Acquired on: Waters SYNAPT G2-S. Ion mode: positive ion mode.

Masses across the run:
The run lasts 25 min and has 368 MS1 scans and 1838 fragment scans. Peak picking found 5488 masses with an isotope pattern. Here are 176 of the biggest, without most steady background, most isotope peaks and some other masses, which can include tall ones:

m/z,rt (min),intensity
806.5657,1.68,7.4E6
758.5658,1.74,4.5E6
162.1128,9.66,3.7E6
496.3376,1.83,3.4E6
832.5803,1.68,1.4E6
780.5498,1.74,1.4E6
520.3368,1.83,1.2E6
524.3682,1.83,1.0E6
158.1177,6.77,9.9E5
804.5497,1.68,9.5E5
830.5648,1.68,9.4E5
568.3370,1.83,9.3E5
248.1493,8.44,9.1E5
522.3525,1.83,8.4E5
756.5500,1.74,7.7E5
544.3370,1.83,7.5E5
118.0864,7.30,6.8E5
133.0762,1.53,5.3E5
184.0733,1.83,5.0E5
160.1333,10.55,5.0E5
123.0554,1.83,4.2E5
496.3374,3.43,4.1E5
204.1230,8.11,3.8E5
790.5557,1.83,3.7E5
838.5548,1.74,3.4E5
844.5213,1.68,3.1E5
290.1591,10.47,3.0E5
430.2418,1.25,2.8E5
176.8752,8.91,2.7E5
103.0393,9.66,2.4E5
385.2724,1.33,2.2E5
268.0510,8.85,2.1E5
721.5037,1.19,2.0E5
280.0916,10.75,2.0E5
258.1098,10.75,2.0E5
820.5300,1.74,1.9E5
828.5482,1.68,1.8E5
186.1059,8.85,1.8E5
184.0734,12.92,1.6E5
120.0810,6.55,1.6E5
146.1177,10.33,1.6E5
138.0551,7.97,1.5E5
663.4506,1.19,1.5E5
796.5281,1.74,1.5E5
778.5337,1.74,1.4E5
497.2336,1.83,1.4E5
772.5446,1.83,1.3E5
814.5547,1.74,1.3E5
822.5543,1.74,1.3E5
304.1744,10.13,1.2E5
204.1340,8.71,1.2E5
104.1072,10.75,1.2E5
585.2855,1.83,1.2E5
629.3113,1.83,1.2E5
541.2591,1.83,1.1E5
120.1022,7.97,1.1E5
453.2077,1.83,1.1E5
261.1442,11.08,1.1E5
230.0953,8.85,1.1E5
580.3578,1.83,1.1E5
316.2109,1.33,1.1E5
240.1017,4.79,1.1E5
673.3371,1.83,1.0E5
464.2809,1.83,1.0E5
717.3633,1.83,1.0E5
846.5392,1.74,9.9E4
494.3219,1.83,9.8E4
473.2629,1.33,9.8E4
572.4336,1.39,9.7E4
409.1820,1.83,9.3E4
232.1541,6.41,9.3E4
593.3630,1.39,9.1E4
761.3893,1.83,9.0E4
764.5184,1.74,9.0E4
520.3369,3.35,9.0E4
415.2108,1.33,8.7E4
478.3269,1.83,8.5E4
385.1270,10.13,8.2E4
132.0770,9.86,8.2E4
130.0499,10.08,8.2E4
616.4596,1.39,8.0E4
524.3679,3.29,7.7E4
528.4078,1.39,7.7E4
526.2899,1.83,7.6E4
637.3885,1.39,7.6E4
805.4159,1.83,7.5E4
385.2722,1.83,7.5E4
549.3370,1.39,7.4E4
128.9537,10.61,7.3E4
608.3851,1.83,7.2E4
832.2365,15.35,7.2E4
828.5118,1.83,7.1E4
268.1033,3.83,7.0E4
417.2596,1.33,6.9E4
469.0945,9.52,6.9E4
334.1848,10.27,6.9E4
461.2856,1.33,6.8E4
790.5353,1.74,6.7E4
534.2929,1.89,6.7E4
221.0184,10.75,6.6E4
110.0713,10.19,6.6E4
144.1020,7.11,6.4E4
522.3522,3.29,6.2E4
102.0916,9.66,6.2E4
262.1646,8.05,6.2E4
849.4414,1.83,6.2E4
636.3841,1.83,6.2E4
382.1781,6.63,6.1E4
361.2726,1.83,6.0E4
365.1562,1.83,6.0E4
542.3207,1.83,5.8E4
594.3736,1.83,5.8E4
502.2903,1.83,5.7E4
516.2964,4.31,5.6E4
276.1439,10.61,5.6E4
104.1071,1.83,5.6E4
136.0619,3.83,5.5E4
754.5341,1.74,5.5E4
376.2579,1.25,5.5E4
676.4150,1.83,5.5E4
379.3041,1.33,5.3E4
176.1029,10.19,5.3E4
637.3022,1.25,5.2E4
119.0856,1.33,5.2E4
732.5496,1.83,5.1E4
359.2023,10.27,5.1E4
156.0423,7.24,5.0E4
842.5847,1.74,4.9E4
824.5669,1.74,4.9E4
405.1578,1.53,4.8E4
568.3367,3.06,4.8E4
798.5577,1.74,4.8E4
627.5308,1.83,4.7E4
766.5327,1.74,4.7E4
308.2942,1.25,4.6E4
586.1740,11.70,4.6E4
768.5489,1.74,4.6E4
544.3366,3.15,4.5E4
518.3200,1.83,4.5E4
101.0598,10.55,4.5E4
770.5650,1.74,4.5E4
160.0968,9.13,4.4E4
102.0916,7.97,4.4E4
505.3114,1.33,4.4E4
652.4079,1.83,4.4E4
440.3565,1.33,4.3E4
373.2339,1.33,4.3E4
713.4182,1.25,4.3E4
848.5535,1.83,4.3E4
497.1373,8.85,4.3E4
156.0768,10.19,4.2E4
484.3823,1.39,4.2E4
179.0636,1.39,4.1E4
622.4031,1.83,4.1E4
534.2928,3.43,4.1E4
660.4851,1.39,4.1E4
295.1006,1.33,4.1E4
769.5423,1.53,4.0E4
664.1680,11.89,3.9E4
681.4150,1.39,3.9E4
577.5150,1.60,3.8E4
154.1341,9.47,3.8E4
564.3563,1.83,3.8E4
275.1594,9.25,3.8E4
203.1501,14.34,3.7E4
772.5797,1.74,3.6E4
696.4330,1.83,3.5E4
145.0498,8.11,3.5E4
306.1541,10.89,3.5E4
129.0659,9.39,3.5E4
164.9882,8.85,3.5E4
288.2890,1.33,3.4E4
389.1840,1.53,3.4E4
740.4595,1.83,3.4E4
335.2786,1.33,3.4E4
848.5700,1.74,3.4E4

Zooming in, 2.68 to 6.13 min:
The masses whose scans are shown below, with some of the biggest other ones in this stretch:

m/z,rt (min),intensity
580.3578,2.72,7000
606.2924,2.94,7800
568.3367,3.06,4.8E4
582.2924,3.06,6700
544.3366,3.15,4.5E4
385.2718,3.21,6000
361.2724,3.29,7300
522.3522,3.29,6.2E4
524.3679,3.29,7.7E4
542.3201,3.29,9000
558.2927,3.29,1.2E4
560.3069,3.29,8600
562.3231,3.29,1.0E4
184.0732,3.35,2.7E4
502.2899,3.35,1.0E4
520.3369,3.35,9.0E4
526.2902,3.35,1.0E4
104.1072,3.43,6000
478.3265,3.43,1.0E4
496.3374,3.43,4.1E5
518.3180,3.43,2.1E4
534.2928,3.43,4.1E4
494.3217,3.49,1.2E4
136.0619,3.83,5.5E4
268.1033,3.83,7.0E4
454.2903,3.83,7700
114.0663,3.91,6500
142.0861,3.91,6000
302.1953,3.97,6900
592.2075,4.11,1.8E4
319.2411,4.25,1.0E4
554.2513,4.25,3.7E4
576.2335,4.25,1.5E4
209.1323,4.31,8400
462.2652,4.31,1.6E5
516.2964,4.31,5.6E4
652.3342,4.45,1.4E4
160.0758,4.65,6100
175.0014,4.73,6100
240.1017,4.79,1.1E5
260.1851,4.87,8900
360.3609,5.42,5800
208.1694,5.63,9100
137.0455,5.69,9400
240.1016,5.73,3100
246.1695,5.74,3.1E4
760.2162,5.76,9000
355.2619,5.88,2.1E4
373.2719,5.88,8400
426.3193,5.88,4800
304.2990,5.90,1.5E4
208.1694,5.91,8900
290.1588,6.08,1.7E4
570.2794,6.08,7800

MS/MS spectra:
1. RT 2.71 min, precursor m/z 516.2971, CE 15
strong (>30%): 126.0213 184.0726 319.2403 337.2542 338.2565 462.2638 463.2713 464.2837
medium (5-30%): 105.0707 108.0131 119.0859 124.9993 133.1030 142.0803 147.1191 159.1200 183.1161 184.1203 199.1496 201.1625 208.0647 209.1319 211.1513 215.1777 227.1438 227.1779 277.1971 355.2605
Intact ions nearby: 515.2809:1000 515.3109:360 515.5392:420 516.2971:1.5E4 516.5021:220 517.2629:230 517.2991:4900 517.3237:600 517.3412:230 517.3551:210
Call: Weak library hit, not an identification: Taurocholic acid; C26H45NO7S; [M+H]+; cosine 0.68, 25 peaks. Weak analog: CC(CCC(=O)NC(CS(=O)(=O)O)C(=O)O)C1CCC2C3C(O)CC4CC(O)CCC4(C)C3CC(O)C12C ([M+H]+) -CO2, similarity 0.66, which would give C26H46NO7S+. Formula: undetermined. By mass alone: 119.0859 C9H11+, 105.0707 C8H9+.

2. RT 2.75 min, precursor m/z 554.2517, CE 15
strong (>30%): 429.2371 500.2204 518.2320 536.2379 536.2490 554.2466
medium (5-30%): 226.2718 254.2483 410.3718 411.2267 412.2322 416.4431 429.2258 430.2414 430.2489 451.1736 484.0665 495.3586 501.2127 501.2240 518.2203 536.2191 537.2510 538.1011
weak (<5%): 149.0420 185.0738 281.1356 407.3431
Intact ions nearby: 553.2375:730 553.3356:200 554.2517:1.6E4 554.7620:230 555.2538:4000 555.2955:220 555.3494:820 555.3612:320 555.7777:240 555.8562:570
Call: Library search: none. Tentative formulas, best first: C27H41NO9P+, score 0.31. Neutral losses: 2 H2O to 518.2320, 3 H2O to 500.2204.

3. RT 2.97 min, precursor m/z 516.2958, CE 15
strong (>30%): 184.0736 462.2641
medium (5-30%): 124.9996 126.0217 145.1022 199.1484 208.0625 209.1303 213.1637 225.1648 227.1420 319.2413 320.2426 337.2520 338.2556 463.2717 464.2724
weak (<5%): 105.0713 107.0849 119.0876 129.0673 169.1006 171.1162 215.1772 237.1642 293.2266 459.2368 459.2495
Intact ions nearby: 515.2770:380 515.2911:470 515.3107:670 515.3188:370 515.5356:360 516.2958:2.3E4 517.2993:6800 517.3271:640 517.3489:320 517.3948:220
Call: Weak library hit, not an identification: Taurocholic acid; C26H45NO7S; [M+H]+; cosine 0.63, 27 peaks. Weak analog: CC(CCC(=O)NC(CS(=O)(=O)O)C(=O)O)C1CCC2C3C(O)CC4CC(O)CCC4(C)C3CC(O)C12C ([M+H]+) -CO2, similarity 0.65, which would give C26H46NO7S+. Formula: undetermined. Neutral losses: 3 H2O to 462.2641. By mass alone: 145.1022 C11H13+.

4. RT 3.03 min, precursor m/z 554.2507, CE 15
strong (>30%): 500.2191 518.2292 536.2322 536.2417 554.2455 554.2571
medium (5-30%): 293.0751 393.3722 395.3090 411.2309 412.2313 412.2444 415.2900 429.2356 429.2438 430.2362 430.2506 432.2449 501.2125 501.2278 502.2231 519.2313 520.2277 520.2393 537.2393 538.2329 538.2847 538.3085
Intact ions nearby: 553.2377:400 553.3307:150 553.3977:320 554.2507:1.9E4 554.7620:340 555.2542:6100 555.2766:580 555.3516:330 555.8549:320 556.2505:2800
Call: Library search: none. Formula: undetermined. Neutral losses: H2O to 536.2417, 3 H2O to 500.2191.

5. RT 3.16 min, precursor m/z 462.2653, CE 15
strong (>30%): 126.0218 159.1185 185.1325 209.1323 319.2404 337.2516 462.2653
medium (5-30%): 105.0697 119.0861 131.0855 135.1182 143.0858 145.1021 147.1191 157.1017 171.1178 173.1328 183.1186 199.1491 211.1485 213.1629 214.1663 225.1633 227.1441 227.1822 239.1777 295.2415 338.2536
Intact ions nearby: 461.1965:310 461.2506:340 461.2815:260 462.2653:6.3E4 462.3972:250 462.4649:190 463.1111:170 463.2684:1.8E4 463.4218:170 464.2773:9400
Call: Tentative composition C26H40NO4S+. (p = 0.64).
Assigned peaks: m/z 105.0697 C8H9+; m/z 119.0861 C9H11+; m/z 126.0218 C2H8NO3S+; m/z 131.0855 C10H11+; m/z 135.1182 C10H15+; m/z 143.0858 C11H11+; m/z 145.1021 C11H13+; m/z 157.1017 C12H13+; m/z 171.1178 C13H15+; m/z 173.1328 C13H17+; m/z 185.1325 C14H17+; m/z 199.1491 C15H19+; m/z 209.1323 C16H17+; m/z 211.1485 C16H19+; m/z 213.1629 C16H21+; m/z 225.1633 C17H21+; m/z 227.1441 C16H19O+; m/z 227.1822 C14H27S+; m/z 295.2415 C22H31+ loss of C4H9NO4S; m/z 319.2404 C24H31+; m/z 337.2516 C24H33O+ loss of C2H7NO3S; m/z 462.2653 C26H40NO4S+ (precursor)

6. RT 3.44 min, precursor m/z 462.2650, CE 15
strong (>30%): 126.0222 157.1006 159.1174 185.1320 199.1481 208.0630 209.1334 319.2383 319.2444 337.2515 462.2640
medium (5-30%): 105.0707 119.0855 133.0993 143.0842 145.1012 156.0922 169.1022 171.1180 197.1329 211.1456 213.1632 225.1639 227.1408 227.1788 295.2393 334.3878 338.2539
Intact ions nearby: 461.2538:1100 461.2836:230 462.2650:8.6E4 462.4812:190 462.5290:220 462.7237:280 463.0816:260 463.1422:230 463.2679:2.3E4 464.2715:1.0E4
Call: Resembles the [M+H-2H2O]+ spectrum of Taurodeoxycholic acid (CC(CCC(=O)NCCS(=O)(=O)O)C1CCC2C3CCC4CC(O)CCC4(C)C3CC(O)C12C, m/z 464.2829); the precursor differs by -H2. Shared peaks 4, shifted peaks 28. That gives C26H40NO4S+. The link is tentative.
Assigned peaks: m/z 105.0707 C8H9+; m/z 119.0855 C9H11+; m/z 126.0222 C2H8NO3S+; m/z 145.1012 C11H13+; m/z 157.1006 C12H13+; m/z 159.1174 C12H15+; m/z 171.1180 C13H15+; m/z 185.1320 C14H17+; m/z 197.1329 C15H17+; m/z 199.1481 C15H19+; m/z 208.0630 C7H14NO4S+; m/z 209.1334 C16H17+; m/z 213.1632 C16H21+; m/z 225.1639 C17H21+; m/z 227.1788 C17H23+; m/z 337.2515 C24H33O+ loss of C2H7NO3S; m/z 462.2640 C26H40NO4S+ (precursor)

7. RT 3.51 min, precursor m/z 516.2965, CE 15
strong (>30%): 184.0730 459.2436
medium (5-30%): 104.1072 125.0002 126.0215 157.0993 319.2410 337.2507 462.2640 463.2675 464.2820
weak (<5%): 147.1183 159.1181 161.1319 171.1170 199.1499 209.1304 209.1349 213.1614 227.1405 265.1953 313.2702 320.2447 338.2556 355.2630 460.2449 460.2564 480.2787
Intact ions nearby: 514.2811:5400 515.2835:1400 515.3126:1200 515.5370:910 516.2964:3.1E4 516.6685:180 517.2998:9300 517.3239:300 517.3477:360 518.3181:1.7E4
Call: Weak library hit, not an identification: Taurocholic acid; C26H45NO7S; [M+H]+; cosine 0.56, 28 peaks. Formula: undetermined. By mass alone: 104.1072 C5H14NO+.

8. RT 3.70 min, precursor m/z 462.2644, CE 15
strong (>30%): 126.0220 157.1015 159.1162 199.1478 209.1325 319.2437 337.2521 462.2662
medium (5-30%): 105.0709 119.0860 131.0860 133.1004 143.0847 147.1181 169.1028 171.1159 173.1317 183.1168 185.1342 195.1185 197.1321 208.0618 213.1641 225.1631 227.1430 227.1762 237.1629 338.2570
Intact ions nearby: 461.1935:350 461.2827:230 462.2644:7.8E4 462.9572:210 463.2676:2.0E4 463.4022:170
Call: Tentative composition C26H40NO4S+. (p = 0.78).
Assigned peaks: m/z 105.0709 C8H9+; m/z 119.0860 C9H11+; m/z 126.0220 C2H8NO3S+; m/z 131.0860 C10H11+; m/z 133.1004 C10H13+; m/z 143.0847 C11H11+; m/z 147.1181 C11H15+; m/z 157.1015 C12H13+; m/z 159.1162 C12H15+; m/z 171.1159 C13H15+; m/z 173.1317 C13H17+; m/z 183.1168 C14H15+; m/z 195.1185 C15H15+; m/z 197.1321 C15H17+; m/z 199.1478 C15H19+; m/z 208.0618 C10H10NO4+; m/z 209.1325 C16H17+; m/z 213.1641 C16H21+; m/z 225.1631 C17H21+; m/z 227.1430 C16H19O+; m/z 237.1629 C18H21+; m/z 337.2521 C24H33O+ loss of C2H7NO3S; m/z 462.2662 C26H40NO4S+ (precursor)

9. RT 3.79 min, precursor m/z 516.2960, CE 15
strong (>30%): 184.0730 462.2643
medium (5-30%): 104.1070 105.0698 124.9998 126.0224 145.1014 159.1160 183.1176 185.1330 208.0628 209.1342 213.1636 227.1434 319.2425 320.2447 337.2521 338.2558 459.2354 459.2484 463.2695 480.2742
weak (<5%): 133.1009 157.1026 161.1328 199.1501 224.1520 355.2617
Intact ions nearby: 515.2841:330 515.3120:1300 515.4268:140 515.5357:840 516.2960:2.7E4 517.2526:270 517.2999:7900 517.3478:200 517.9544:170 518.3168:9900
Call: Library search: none. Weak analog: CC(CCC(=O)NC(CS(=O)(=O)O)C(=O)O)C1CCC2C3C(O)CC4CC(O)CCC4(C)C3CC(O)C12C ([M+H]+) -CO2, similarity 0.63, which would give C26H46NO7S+. Formula: undetermined. Neutral losses: 3 H2O to 462.2643. By mass alone: 145.1014 C11H13+, 105.0698 C8H9+, 104.1070 C5H14NO+.

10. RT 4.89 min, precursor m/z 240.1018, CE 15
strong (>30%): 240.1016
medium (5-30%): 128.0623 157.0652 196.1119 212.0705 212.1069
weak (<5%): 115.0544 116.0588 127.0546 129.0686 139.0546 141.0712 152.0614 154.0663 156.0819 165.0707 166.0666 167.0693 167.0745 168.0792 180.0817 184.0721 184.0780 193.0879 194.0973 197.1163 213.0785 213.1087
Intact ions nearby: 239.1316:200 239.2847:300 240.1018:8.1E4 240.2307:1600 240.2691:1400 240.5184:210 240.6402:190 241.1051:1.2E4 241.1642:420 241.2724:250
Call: Tentative composition C15H14NO2+. (p = 0.60).
Assigned peaks: m/z 115.0544 C9H7+ loss of C6H7NO2; m/z 127.0546 C10H7+ loss of C5H7NO2; m/z 128.0623 C10H8+•; m/z 139.0546 C11H7+ loss of C4H7NO2; m/z 141.0712 C11H9+ loss of C4H5NO2; m/z 152.0614 C12H8+•; m/z 154.0663 C11H8N+ loss of C4H6O2; m/z 156.0819 C11H10N+ loss of C4H4O2; m/z 157.0652 C11H9O+ loss of C4H5NO; m/z 165.0707 C13H9+ loss of C2H5NO2; m/z 166.0666 C12H8N+ loss of C3H6O2; m/z 180.0817 C13H10N+ loss of C2H4O2; m/z 193.0879 C14H11N+•; m/z 194.0973 C14H12N+ loss of CH2O2; m/z 196.1119 C14H14N+ loss of CO2; m/z 212.0705 C13H10NO2+ loss of C2H4; m/z 212.1069 C14H14NO+ loss of CO; m/z 240.1016 C15H14NO2+ (precursor)

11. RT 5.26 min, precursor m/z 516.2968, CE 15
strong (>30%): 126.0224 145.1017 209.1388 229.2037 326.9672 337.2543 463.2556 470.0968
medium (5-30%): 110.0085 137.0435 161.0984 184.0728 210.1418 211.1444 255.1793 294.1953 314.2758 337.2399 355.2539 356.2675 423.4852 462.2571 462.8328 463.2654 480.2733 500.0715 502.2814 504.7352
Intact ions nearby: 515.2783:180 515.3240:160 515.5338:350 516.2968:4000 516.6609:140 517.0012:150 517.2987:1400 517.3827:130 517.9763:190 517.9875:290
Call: Tentative composition C26H46NO7S+.

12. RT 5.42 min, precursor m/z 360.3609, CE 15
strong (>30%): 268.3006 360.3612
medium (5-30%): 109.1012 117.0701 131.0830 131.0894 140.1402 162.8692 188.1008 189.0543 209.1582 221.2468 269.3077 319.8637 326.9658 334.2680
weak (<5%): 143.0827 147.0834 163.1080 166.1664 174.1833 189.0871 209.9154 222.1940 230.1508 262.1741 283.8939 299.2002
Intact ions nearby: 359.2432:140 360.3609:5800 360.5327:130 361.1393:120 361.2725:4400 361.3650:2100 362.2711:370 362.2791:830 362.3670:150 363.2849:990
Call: Tentatively Cetalkonium, CCCCCCCCCCCCCCCC[N+](C)(C)Cc1ccccc1 or a related isomer (C25H46N, [M]+).

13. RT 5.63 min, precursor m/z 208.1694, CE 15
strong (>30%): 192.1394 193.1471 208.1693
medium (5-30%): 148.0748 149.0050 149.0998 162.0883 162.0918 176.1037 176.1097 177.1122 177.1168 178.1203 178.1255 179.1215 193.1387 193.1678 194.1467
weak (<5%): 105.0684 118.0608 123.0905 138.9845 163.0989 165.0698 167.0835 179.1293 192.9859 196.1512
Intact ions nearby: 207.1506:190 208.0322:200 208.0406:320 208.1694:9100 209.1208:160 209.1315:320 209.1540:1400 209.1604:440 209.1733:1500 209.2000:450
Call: Tentative composition C13H22NO+. This scan alone may not settle the call. (p = 0.81).
Assigned peaks: m/z 192.1394 C12H18NO+ loss of CH4; m/z 193.1471 C12H19NO+•; m/z 208.1693 C13H22NO+ (precursor)

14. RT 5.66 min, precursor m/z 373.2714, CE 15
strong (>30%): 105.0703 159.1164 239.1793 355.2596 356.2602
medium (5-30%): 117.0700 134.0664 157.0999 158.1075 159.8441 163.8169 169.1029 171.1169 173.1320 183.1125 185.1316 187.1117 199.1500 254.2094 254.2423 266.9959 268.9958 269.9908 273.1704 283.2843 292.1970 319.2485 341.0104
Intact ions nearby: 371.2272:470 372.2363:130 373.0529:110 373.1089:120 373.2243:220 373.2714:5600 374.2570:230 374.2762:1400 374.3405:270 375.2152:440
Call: Ion formula C24H37O3+; adduct and structure open.

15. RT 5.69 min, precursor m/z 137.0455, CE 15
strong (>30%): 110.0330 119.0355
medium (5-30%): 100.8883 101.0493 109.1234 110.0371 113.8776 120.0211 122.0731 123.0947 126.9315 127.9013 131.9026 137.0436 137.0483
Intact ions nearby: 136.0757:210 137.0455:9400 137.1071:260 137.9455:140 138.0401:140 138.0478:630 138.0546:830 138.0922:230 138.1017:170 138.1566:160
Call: Ion C5H5N4O+, likely [M+H]+ of C5H4N4O; structure open.

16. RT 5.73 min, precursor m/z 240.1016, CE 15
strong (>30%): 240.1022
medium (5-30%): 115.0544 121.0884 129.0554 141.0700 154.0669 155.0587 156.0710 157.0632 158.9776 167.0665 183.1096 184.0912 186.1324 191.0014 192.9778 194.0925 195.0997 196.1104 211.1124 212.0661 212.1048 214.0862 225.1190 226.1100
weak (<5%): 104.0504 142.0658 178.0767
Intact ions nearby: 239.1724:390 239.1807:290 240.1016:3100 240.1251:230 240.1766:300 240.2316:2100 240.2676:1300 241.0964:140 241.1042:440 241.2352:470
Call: Ion formula C15H14NO2+; adduct and structure open. This scan alone may not settle the call. The spectrum may be mixed.

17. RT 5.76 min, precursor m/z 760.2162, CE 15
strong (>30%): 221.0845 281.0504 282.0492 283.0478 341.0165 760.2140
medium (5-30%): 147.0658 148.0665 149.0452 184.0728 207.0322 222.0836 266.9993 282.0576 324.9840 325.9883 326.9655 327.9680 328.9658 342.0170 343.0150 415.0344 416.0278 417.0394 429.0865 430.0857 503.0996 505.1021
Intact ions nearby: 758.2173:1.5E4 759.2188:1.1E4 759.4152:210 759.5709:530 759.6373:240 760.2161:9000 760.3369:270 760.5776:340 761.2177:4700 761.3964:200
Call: Reads as siloxane background ion. (p = 0.95)

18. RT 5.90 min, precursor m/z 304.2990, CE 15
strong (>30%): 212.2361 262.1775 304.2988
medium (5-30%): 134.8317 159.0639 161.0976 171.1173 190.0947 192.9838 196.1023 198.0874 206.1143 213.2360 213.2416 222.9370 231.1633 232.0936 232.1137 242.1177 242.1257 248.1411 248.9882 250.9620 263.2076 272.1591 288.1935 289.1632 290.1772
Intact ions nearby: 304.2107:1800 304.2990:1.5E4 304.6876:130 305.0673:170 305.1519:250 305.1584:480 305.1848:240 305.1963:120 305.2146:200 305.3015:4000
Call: Tentatively Benzododecinium, CCCCCCCCCCCC[N+](C)(C)Cc1ccccc1 or a related isomer (C21H38N, [M]+).

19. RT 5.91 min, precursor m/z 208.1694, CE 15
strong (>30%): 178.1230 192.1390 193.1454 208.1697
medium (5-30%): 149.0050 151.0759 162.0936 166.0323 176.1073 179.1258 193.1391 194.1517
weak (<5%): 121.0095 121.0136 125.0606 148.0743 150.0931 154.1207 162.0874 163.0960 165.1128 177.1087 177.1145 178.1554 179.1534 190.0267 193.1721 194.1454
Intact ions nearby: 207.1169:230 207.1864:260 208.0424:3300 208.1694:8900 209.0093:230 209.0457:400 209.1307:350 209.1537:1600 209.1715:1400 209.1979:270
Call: Tentative composition C13H22NO+. This scan alone may not settle the call. (p = 0.81).
Ranked candidates for C13H21NO [M+H]+: 14% 3,6-ditert-butyl-1H-pyridin-2-one, CC(C)(C)c1ccc(C(C)(C)C)c(=O)[nH]1; 86% something else
Assigned peaks: m/z 178.1230 C11H16NO+ loss of C2H6; m/z 192.1390 C12H18NO+ loss of CH4; m/z 193.1454 C12H19NO+•; m/z 208.1697 C13H22NO+ (precursor)

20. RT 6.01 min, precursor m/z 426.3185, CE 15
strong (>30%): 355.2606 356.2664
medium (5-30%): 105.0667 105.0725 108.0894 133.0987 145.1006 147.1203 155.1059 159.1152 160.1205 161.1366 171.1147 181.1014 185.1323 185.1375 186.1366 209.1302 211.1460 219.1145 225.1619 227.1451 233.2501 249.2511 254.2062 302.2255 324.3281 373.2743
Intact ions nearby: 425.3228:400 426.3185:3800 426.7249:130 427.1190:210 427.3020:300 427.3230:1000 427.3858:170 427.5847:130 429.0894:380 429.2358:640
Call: Tentative composition C24H44NO5+.

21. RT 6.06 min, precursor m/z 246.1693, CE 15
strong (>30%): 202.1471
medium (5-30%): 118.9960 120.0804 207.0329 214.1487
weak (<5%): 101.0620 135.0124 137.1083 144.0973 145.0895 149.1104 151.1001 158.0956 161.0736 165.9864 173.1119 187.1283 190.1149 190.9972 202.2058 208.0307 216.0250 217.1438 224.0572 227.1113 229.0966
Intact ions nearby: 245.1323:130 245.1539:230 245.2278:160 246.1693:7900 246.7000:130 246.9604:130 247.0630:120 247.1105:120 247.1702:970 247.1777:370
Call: Tentative composition C12H24NO4+. Some main peaks are unassigned, so the spectrum may be mixed.

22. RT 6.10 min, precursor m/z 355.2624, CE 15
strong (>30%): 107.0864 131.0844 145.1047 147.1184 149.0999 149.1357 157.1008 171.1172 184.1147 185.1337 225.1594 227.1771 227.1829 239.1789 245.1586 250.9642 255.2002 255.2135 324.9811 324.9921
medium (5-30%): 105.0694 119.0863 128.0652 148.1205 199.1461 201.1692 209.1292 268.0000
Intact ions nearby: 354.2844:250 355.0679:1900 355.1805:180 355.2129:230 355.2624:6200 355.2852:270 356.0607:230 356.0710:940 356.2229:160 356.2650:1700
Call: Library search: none. Formula: undetermined. By mass alone: 171.1172 C13H15+, 119.0863 C9H11+, 107.0864 C8H11+, 105.0694 C8H9+.

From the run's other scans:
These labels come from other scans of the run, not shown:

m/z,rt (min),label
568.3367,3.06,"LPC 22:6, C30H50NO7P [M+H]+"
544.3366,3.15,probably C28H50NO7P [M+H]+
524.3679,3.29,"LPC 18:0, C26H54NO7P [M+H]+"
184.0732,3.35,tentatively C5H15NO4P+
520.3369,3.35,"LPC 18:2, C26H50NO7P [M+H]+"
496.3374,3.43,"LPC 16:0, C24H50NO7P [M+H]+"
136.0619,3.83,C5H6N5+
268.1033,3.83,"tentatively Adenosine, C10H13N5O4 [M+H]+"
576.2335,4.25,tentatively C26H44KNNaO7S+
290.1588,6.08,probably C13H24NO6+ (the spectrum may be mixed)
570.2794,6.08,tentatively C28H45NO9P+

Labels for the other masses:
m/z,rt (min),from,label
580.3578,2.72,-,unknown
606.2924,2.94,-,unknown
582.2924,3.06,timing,probably [M+K]+ of the molecule that gives 544.3366 (C28H50NO7P)
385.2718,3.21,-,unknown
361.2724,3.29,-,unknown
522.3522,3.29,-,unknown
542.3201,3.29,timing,probably [M+Na]+ of the molecule that gives 520.3369 (LPC 18:2)
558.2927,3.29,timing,probably [M+K]+ of the molecule that gives 520.3369 (LPC 18:2)
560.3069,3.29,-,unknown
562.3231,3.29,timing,probably [M+K]+ of the molecule that gives 524.3679 (LPC 18:0)
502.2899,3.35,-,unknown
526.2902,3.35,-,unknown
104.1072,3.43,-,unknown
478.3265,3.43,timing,probably [M+H-H2O]+ of the molecule that gives 496.3374 (LPC 16:0)
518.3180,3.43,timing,probably [M+Na]+ of the molecule that gives 496.3374 (LPC 16:0)
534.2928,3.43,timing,probably [M+K]+ of the molecule that gives 496.3374 (LPC 16:0)
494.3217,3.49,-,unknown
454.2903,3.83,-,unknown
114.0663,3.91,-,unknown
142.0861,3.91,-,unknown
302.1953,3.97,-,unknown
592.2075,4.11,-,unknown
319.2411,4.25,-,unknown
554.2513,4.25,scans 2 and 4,unknown
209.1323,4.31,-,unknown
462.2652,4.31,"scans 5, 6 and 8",tentatively C26H40NO4S+
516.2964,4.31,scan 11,tentatively C26H46NO7S+
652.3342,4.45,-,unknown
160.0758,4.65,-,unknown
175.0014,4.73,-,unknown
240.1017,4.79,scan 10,tentatively C15H14NO2+
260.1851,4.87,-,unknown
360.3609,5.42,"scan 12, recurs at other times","tentatively Cetalkonium or an isomer, C25H46N [M]+, usually a lab contaminant (perhaps background, or a peak's tail)"
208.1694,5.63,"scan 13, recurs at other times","tentatively C13H22NO+ (perhaps background, or a peak's tail)"
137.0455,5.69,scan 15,probably C5H4N4O [M+H]+
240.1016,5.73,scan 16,probably C15H14NO2+ (the spectrum may be mixed)
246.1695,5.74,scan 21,tentatively C12H24NO4+ (the spectrum may be mixed)
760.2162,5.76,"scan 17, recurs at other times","probably a siloxane background ion (perhaps background, or a peak's tail)"
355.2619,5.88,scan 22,unknown
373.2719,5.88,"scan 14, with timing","C24H37O3+, probably an in-source fragment of the molecule that gives 426.3193 (tentatively C24H44NO5+)"
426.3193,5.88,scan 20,tentatively C24H44NO5+
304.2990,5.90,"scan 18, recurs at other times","tentatively Benzododecinium or an isomer, C21H38N [M]+, usually a lab contaminant (perhaps background, or a peak's tail)"
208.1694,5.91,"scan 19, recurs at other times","tentatively C13H22NO+ (perhaps background, or a peak's tail)"

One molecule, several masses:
- At 3.15 min, 2 masses probably come from one molecule, C28H50NO7P: 544.3366 [M+H]+ and 582.2924 [M+K]+.
- At 3.29 min, 2 masses probably come from one molecule, LPC 18:0 (C26H54NO7P): 524.3679 [M+H]+ and 562.3231 [M+K]+.
- At 3.35 min, 3 masses probably come from one molecule, LPC 18:2 (C26H50NO7P): 520.3369 [M+H]+, 542.3201 [M+Na]+ and 558.2927 [M+K]+.
- At 3.43 min, 4 masses probably come from one molecule, LPC 16:0 (C24H50NO7P): 496.3374 [M+H]+, 518.3180 [M+Na]+, 534.2928 [M+K]+ and 478.3265 [M+H-H2O]+.